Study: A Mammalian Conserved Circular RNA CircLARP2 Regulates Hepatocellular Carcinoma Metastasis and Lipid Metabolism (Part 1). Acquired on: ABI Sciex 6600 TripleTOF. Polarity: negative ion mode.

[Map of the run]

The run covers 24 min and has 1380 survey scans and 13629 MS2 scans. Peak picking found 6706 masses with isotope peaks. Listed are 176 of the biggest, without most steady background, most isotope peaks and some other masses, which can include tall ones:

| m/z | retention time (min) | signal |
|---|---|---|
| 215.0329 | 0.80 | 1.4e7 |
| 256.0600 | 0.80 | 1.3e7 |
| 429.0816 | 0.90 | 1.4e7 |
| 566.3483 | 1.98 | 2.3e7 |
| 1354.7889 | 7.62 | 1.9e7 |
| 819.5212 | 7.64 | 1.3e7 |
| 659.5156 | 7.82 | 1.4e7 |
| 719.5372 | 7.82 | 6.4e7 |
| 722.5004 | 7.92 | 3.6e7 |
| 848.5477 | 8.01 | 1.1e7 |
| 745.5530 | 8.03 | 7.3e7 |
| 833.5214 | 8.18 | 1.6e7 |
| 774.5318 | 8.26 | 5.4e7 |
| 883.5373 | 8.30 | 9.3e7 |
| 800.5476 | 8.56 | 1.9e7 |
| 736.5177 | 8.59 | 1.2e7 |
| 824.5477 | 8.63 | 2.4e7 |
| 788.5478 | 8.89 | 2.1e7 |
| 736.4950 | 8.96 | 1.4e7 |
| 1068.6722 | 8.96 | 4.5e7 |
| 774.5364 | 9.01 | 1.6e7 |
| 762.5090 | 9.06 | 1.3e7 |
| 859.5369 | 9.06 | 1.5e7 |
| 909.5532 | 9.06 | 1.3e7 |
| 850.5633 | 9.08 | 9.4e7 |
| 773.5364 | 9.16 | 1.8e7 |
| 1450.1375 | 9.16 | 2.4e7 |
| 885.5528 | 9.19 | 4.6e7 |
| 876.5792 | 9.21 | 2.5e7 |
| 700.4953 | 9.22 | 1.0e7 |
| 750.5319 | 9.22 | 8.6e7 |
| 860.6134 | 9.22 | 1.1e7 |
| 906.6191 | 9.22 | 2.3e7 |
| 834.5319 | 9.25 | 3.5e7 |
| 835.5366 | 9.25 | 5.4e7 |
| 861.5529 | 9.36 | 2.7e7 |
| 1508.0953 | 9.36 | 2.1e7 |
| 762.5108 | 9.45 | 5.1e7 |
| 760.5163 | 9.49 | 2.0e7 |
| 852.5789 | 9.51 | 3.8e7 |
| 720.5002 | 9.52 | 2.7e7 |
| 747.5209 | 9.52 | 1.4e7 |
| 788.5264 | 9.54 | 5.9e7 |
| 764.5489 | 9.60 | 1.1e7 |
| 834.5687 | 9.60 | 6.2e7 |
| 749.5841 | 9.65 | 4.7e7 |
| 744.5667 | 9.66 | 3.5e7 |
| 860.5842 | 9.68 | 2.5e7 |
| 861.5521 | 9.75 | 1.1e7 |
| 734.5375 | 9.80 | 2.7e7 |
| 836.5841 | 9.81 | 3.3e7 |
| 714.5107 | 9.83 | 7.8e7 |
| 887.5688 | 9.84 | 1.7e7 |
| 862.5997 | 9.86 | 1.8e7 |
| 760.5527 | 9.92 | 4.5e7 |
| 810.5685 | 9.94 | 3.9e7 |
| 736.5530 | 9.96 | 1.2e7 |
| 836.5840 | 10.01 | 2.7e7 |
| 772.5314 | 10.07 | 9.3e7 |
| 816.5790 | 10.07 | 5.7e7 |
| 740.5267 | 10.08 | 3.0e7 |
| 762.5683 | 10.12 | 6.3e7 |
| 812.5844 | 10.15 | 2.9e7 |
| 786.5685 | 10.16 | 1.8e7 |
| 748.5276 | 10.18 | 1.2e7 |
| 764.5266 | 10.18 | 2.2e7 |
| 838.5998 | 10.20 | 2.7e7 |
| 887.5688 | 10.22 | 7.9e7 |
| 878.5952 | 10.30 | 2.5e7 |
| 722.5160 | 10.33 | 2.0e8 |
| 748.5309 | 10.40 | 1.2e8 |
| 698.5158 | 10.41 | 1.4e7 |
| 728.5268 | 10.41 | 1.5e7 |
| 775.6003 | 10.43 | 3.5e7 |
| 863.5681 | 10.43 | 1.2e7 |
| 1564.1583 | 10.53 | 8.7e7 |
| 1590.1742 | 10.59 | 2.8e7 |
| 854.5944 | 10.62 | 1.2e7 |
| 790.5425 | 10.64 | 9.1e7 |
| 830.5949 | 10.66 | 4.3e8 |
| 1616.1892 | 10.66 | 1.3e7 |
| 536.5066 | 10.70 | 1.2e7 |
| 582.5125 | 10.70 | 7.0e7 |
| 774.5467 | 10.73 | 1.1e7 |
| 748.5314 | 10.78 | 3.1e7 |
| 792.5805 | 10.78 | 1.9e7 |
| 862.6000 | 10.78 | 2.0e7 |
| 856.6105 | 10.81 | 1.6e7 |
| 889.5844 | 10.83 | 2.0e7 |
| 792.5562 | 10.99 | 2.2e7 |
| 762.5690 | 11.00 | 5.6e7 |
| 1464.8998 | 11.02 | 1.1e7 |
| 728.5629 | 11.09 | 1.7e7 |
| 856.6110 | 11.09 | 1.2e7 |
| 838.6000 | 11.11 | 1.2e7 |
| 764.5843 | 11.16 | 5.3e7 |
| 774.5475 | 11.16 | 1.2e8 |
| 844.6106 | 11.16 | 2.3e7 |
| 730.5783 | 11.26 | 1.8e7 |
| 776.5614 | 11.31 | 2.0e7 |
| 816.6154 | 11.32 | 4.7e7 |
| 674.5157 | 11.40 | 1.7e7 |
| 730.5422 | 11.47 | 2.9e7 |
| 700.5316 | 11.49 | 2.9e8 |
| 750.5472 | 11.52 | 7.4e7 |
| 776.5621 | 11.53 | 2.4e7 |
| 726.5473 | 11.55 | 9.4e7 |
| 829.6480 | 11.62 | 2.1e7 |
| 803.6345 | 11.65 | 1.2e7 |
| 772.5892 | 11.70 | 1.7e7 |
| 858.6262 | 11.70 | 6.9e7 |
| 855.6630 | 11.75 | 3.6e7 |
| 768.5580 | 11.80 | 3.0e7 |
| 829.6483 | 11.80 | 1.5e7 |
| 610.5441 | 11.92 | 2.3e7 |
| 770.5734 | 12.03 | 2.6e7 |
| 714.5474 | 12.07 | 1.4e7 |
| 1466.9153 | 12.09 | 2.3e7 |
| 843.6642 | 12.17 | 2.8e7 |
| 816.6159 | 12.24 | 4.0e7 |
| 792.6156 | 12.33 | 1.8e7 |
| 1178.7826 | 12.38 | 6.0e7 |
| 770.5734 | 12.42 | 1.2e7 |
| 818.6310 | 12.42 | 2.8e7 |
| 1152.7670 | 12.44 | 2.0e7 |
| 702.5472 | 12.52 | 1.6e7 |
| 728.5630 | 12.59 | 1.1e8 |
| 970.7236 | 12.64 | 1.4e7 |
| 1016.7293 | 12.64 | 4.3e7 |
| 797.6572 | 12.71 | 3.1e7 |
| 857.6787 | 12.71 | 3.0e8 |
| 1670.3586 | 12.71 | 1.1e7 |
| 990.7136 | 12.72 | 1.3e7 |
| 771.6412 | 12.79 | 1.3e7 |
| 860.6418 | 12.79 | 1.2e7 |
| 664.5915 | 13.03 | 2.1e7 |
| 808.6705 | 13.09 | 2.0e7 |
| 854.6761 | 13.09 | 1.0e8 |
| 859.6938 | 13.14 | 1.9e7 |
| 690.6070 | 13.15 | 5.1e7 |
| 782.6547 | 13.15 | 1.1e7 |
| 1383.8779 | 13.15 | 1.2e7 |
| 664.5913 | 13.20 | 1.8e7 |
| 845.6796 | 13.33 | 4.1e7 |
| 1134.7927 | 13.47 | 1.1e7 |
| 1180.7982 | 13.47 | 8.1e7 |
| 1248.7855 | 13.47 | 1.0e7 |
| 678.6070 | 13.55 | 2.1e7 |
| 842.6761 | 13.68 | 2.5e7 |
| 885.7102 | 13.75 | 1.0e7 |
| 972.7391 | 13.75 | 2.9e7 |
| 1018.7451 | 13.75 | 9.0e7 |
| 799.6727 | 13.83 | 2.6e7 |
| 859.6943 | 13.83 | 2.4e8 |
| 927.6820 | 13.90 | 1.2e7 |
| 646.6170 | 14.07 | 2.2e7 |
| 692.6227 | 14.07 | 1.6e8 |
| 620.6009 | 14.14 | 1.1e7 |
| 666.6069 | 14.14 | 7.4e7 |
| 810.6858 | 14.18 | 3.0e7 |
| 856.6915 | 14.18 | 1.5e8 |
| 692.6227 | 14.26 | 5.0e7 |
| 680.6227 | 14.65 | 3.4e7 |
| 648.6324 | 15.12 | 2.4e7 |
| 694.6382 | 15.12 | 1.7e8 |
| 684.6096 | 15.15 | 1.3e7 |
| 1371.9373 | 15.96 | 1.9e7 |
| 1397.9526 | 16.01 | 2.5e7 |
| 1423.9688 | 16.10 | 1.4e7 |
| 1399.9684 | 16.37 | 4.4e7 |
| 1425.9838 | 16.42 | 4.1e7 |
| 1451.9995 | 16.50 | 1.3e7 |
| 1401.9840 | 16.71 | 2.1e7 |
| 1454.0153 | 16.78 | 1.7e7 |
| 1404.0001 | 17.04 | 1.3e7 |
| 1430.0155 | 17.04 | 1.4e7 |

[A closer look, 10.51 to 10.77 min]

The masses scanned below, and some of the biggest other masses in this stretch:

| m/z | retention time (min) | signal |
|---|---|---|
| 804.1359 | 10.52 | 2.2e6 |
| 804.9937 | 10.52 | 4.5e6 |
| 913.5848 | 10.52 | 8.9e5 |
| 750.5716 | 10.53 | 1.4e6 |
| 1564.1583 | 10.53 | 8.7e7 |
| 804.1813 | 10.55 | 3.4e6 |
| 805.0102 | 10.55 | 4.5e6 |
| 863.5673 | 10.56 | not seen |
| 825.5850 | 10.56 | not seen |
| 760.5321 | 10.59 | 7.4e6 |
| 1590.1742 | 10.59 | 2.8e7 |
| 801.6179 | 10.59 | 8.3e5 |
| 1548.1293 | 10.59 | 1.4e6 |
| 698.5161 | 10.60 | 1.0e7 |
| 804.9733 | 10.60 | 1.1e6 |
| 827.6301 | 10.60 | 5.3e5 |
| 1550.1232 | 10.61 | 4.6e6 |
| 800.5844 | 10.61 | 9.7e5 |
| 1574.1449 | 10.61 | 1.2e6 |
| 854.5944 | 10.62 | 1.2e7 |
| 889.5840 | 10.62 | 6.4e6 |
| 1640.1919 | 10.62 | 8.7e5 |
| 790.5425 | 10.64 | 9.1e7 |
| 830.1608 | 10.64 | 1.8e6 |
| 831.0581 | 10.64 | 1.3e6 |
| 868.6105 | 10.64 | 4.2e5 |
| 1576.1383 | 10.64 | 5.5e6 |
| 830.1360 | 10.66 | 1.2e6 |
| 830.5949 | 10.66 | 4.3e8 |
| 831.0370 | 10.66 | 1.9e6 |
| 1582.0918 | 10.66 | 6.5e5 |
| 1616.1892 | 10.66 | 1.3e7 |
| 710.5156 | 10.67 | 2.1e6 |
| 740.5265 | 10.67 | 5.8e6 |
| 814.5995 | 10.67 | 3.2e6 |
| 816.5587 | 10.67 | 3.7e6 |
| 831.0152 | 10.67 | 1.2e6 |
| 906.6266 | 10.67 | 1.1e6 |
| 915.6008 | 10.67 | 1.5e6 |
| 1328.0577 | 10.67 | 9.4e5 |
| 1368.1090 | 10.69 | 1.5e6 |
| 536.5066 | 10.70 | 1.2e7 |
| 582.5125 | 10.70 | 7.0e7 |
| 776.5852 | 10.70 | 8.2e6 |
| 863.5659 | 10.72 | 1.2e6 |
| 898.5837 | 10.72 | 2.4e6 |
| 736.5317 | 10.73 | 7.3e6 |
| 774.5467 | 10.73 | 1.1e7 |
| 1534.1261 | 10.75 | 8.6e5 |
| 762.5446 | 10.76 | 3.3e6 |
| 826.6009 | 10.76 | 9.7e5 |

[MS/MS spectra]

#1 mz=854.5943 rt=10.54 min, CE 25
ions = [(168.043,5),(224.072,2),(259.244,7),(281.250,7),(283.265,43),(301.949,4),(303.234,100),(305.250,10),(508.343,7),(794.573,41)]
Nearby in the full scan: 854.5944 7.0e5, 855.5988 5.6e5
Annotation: Fragments are those of a phosphatidylcholine. Mass fits PC 18:0_20:4, C46H84NO8P, as [M+HCOO]-.
Fragment ions:
- 168.043 = C4H11NO4P-
- 259.244 = C19H31-
- 281.250 = C18H33O2-
- 283.265 = C18H35O2-
- 303.234 = C20H31O2-
- 305.250 = C20H33O2-
- 508.343 = C25H51NO7P-
- 794.573 = C45H81NO8P- (loss of C2H4O2)

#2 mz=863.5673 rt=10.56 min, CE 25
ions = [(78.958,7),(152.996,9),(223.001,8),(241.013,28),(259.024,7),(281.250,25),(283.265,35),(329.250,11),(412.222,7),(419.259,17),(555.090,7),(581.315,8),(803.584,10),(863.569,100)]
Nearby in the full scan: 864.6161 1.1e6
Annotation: The fragments point to phosphatidylinositol: PI 18:0_18:1, C45H85O13P, [M-H]-.
Fragment ions:
- 152.996 = C3H6O5P-
- 223.001 = C6H8O7P-
- 241.013 = C6H10O8P-
- 259.024 = C6H12O9P-
- 281.250 = C18H33O2-
- 283.265 = C18H35O2-
- 329.250 = C22H33O2-
- 412.222 = C32H28-•
- 419.259 = C21H40O6P-
- 863.569 = C45H84O13P- precursor

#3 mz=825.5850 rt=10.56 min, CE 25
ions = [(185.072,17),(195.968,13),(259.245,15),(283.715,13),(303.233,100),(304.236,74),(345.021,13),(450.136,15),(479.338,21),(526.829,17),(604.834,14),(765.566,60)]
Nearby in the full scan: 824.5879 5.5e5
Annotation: Ion formula probably C46H83NO9P-. What was isolated is the M+1 isotope of that ion.

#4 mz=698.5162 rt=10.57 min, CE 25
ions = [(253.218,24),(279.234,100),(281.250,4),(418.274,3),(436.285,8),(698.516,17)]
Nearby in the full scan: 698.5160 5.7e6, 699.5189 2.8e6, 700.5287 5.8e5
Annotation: [M-H]- of PE O-34:3, C39H74NO7P; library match, given at the level the spectrum supports.
Fragment ions:
- 253.218 = C16H29O2-
- 279.234 = C18H31O2-
- 436.285 = C21H43NO6P-
- 698.516 = C39H73NO7P- precursor

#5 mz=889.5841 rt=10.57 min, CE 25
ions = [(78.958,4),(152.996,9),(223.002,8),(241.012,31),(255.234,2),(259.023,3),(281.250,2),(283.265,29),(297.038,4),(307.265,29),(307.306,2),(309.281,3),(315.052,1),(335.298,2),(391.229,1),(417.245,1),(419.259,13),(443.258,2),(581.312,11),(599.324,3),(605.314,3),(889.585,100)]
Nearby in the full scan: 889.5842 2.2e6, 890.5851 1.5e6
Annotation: [M-H]- of PI 18:0_20:2, C47H87O13P (rule-based lipid annotation). Chain lengths come from the fragments; sn-positions and double-bond positions are open.
Fragment ions:
- 152.996 = C3H6O5P-
- 223.002 = C6H8O7P-
- 241.012 = C6H10O8P-
- 255.234 = C16H31O2-
- 259.023 = C6H12O9P-
- 281.250 = C18H33O2-
- 283.265 = C18H35O2-
- 307.265 = C20H35O2-
- 309.281 = C20H37O2-
- 419.259 = C21H40O6P-
- 443.258 = C23H40O6P-
- 581.312 = C27H50O11P-
- 599.324 = C27H52O12P-
- 889.585 = C47H86O13P- precursor

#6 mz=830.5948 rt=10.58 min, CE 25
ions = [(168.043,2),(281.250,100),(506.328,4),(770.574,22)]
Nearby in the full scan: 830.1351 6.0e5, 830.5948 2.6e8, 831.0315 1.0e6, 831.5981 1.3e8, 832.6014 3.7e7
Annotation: PC 18:1_18:1, C44H84NO8P, [M+HCOO]-; phosphatidylcholine by its class-specific fragments. Double-bond positions are not determined.
Fragment ions:
- 281.250 = C18H33O2-
- 770.574 = C43H81NO8P- (loss of C2H4O2)

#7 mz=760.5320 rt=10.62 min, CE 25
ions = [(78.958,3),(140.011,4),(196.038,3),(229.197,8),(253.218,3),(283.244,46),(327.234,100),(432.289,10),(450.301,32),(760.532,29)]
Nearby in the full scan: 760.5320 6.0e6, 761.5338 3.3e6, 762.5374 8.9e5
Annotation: Ion C44H75NO7P-, likely [M-H]- of C44H76NO7P; structure open. Estimated probability 0.98.
Fragment ions:
- 229.197 = C17H25-
- 283.244 = C21H31-
- 327.234 = C22H31O2-
- 432.289 = C22H43NO5P-
- 450.301 = C22H45NO6P-
- 760.532 = C44H75NO7P- precursor

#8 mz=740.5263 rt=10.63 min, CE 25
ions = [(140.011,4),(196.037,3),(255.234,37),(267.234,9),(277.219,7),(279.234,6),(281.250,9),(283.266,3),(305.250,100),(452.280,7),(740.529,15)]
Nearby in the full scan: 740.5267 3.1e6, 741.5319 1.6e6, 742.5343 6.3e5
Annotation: The fragments point to phosphatidylethanolamine: PE 16:0_20:3, C41H76NO8P, [M-H]-.
Fragment ions:
- 255.234 = C16H31O2-
- 267.234 = C17H31O2-
- 277.219 = C18H29O2-
- 279.234 = C18H31O2-
- 281.250 = C18H33O2-
- 305.250 = C20H33O2-
- 452.280 = C21H43NO7P-
- 740.529 = C41H75NO8P- precursor

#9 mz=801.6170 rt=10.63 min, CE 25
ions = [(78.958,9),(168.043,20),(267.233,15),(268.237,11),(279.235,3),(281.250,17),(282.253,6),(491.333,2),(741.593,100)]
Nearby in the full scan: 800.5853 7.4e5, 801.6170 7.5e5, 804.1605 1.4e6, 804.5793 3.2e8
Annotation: Level 3: SM 38:2;O2 | C43H85N2O6P | [M+HCOO]-.
Fragment ions:
- 168.043 = C8H8O4-•
- 267.233 = C17H31O2-
- 281.250 = C18H33O2-
- 741.593 = C42H82N2O6P- (loss of C2H4O2)

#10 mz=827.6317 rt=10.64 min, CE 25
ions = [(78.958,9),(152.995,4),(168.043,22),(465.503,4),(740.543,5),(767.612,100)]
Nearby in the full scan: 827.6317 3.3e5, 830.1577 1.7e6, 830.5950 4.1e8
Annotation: sphingomyelin; SM 40:3;O2; C45H87N2O6P; [M+HCOO]-. Sum composition; the individual chains are not resolved.
Fragment ions:
- 168.043 = C4H11NO4P-
- 767.612 = C44H84N2O6P- (loss of C2H4O2)

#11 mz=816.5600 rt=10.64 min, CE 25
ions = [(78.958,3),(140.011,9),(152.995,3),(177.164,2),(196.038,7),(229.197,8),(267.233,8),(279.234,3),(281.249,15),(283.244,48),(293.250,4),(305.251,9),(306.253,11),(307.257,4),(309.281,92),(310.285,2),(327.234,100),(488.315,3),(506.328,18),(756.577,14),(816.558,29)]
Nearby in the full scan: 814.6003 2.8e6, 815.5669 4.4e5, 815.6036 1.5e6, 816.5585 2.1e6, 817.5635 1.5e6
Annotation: phosphatidylethanolamine; PE 20:1_22:6; C47H80NO8P; [M-H]-.
Fragment ions:
- 140.011 = C2H7NO4P-
- 196.038 = C5H11NO5P-
- 229.197 = C17H25-
- 267.233 = C17H31O2-
- 281.249 = C18H33O2-
- 283.244 = C21H31-
- 293.250 = C19H33O2-
- 309.281 = C20H37O2-
- 327.234 = C22H31O2-
- 816.558 = C47H79NO8P- precursor

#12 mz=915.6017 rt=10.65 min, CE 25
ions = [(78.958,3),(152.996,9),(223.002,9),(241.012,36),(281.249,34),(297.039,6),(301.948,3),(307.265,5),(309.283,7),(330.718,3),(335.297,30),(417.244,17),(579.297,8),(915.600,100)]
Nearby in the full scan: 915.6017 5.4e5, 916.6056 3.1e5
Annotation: Fragments are those of a phosphatidylinositol. Mass fits PI 18:1_22:2, C49H89O13P, as [M-H]-.
Fragment ions:
- 152.996 = C3H6O5P-
- 223.002 = C6H8O7P-
- 241.012 = C6H10O8P-
- 281.249 = C18H33O2-
- 297.039 = C9H14O9P-
- 307.265 = C20H35O2-
- 335.297 = C22H39O2-
- 579.297 = C27H48O11P-
- 915.600 = C49H88O13P- precursor

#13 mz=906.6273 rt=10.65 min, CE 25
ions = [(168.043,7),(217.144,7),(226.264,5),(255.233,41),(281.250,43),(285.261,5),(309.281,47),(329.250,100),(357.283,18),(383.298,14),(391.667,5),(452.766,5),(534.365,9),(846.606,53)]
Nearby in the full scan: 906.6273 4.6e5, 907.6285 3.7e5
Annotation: Fragments are those of a phosphatidylcholine. Mass fits PC 42:6, C50H88NO8P, as [M+HCOO]-.
Fragment ions:
- 168.043 = C4H11NO4P-
- 255.233 = C16H31O2-
- 281.250 = C18H33O2-
- 285.261 = C21H33-
- 309.281 = C20H37O2-
- 329.250 = C22H33O2-
- 846.606 = C49H85NO8P- (loss of C2H4O2)

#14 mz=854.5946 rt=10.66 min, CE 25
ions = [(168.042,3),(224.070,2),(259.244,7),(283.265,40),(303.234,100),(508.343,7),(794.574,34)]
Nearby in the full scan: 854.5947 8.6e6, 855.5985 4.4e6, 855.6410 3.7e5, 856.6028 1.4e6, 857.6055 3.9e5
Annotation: Fragments are those of a phosphatidylcholine. Mass fits PC 18:0_20:4, C46H84NO8P, as [M+HCOO]-. Chain lengths come from the fragments; sn-positions and double-bond positions are open.
Fragment ions:
- 259.244 = C19H31-
- 283.265 = C18H35O2-
- 303.234 = C20H31O2-
- 508.343 = C25H51NO7P-
- 794.574 = C45H81NO8P- (loss of C2H4O2)

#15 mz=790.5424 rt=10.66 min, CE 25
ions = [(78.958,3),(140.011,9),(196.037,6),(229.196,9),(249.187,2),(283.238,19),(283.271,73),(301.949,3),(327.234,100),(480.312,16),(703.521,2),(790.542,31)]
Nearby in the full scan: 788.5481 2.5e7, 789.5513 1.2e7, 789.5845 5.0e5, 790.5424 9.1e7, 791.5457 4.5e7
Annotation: Ion C45H77NO8P-, likely [M-H]- of C45H78NO8P; structure open. Estimated probability 1.00.
Fragment ions:
- 229.196 = C17H25-
- 327.234 = C22H31O2-
- 790.542 = C45H77NO8P- precursor

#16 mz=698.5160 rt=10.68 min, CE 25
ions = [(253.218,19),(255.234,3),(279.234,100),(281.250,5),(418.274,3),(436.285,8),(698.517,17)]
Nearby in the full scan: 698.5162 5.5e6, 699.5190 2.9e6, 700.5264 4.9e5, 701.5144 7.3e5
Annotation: Ion C39H73NO7P-, likely [M-H]- of C39H74NO7P; structure open. Estimated probability 1.00. Class: Glycerophospholipids.
Fragment ions:
- 253.218 = C16H29O2-
- 279.234 = C18H31O2-
- 281.250 = C18H33O2-
- 436.285 = C21H43NO6P-
- 698.517 = C39H73NO7P- precursor

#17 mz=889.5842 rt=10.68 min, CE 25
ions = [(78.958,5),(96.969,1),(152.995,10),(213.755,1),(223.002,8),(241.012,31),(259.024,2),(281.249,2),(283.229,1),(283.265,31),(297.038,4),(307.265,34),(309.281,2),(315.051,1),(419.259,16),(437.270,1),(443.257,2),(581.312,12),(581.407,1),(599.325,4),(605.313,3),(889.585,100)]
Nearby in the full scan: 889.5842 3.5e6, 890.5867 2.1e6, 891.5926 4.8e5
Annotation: PI 18:0_20:2, C47H87O13P, [M-H]-; phosphatidylinositol by its class-specific fragments.
Fragment ions:
- 152.995 = C3H6O5P-
- 223.002 = C6H8O7P-
- 241.012 = C6H10O8P-
- 259.024 = C6H12O9P-
- 281.249 = C18H33O2-
- 283.265 = C18H35O2-
- 297.038 = C9H14O9P-
- 307.265 = C20H35O2-
- 309.281 = C20H37O2-
- 315.051 = C16H11O7-
- 443.257 = C23H40O6P-
- 581.312 = C27H50O11P-
- 605.313 = C29H50O11P-
- 889.585 = C47H86O13P- precursor

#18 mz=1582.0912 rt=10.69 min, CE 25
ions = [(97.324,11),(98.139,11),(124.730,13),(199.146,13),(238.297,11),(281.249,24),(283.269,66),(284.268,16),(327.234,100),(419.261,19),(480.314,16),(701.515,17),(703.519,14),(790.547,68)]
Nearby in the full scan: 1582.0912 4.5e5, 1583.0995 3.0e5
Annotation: Elutes with scan 15, and together they fit one molecule, C45H78NO8P, as [M-H]- there and [2M-H]- here. So this ion is probably C90H155N2O16P2-.

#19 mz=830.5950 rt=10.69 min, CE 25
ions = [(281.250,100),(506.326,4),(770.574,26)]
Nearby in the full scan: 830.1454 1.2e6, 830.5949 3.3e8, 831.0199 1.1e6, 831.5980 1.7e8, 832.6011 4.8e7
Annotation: PC 18:1_18:1, C44H84NO8P, [M+HCOO]-; phosphatidylcholine by its class-specific fragments.
Fragment ions:
- 281.250 = C18H33O2-
- 770.574 = C43H81NO8P- (loss of C2H4O2)

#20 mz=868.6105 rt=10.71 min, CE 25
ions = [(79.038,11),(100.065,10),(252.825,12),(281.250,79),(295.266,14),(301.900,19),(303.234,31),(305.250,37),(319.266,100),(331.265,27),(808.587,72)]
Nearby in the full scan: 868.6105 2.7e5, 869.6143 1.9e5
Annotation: phosphatidylcholine; PC 18:1_21:3; C47H86NO8P; [M+HCOO]-.
Fragment ions:
- 281.250 = C18H33O2-
- 295.266 = C19H35O2-
- 303.234 = C20H31O2-
- 305.250 = C20H33O2-
- 319.266 = C21H35O2-
- 331.265 = C22H35O2-
- 808.587 = C46H83NO8P- (loss of C2H4O2)

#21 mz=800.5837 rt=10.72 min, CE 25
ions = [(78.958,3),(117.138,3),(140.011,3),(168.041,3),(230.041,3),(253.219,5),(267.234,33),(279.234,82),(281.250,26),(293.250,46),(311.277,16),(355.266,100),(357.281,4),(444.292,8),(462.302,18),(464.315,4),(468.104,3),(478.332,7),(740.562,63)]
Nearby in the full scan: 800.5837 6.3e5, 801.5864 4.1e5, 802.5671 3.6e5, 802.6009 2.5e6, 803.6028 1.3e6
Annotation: The ion is C44H83NO9P-. Estimated probability 0.98.
Fragment ions:
- 253.219 = C16H29O2-
- 267.234 = C17H31O2-
- 279.234 = C18H31O2-
- 281.250 = C18H33O2-
- 293.250 = C19H33O2-
- 355.266 = C24H35O2-
- 462.302 = C23H45NO6P-
- 478.332 = C24H49NO6P-
- 740.562 = C42H79NO7P- (loss of C2H4O2)

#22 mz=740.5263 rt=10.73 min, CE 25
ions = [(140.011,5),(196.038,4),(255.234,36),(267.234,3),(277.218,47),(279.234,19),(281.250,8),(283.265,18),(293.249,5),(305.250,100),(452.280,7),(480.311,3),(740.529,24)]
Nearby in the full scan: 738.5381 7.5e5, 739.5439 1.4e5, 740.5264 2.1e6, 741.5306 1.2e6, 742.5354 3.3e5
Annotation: Level 3: PE 36:3 | C41H76NO8P | [M-H]-.
Fragment ions:
- 140.011 = C2H7NO4P-
- 255.234 = C16H31O2-
- 277.218 = C18H29O2-
- 279.234 = C18H31O2-
- 281.250 = C18H33O2-
- 283.265 = C18H35O2-
- 293.249 = C19H33O2-
- 305.250 = C20H33O2-
- 452.280 = C21H43NO7P-
- 740.529 = C41H75NO8P- precursor

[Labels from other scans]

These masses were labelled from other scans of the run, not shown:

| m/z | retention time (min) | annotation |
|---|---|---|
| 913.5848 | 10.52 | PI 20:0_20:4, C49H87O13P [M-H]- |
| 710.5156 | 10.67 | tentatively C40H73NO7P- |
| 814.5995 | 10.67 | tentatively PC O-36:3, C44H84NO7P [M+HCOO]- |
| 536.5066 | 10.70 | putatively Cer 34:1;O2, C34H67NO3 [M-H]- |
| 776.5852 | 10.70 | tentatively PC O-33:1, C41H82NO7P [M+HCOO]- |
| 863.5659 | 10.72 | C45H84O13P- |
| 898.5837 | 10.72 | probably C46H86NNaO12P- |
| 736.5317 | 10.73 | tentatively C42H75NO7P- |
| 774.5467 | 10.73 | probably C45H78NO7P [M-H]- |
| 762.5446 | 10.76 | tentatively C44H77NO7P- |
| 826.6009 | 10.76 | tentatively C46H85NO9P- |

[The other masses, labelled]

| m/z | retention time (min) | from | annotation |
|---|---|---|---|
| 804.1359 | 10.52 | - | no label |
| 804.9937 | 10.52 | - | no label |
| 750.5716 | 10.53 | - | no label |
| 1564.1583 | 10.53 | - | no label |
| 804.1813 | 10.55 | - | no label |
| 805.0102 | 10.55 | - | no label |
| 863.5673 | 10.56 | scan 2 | PI 18:0_18:1, C45H85O13P [M-H]- (not in the survey scan, so doubtful) |
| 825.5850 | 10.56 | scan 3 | perhaps an isotope peak of C46H83NO9P- (not in the survey scan, so doubtful) |
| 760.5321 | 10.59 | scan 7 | probably C44H76NO7P [M-H]- |
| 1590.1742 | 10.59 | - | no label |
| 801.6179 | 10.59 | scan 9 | SM 38:2;O2, C43H85N2O6P [M+HCOO]- |
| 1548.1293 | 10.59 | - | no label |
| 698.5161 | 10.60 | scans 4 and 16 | putatively PE O-34:3, C39H74NO7P [M-H]- |
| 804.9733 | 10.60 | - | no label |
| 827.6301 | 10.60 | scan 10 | SM 40:3;O2, C45H87N2O6P [M+HCOO]- |
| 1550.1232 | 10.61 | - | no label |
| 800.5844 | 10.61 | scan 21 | C44H83NO9P- |
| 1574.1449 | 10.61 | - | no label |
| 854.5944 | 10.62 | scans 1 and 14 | PC 18:0_20:4, C46H84NO8P [M+HCOO]- |
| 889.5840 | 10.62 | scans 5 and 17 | PI 18:0_20:2, C47H87O13P [M-H]- |
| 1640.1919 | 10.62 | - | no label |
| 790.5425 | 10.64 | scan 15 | probably C45H78NO8P [M-H]- |
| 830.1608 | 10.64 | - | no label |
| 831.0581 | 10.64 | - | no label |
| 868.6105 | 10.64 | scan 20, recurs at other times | PC 18:1_21:3, C47H86NO8P [M+HCOO]- (perhaps background, or a peak's tail) |
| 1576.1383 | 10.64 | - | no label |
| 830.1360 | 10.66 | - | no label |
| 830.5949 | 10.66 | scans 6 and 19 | PC 18:1_18:1, C44H84NO8P [M+HCOO]- |
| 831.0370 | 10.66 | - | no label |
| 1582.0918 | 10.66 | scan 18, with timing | probably [2M-H]- of the molecule that gives 790.5425 (C45H78NO8P) |
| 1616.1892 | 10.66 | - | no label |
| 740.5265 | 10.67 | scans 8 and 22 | PE 16:0_20:3, C41H76NO8P [M-H]- |
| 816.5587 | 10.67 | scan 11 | PE 20:1_22:6, C47H80NO8P [M-H]- |
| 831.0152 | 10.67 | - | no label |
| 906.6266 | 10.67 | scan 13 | PC 42:6, C50H88NO8P [M+HCOO]- |
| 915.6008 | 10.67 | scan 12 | PI 18:1_22:2, C49H89O13P [M-H]- |
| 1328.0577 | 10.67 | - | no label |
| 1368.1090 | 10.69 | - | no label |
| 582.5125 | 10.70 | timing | probably [M+HCOO]- of the molecule that gives 536.5066 (putatively Cer 34:1;O2) |
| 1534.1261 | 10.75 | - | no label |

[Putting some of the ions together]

- At 10.64 min, 2 masses probably come from one molecule, C45H78NO8P: 790.5425 [M-H]- and 1582.0918 [2M-H]-.
- At 10.70 min, 2 masses probably come from one molecule, putatively Cer 34:1;O2 (C34H67NO3): 536.5066 [M-H]- and 582.5125 [M+HCOO]-.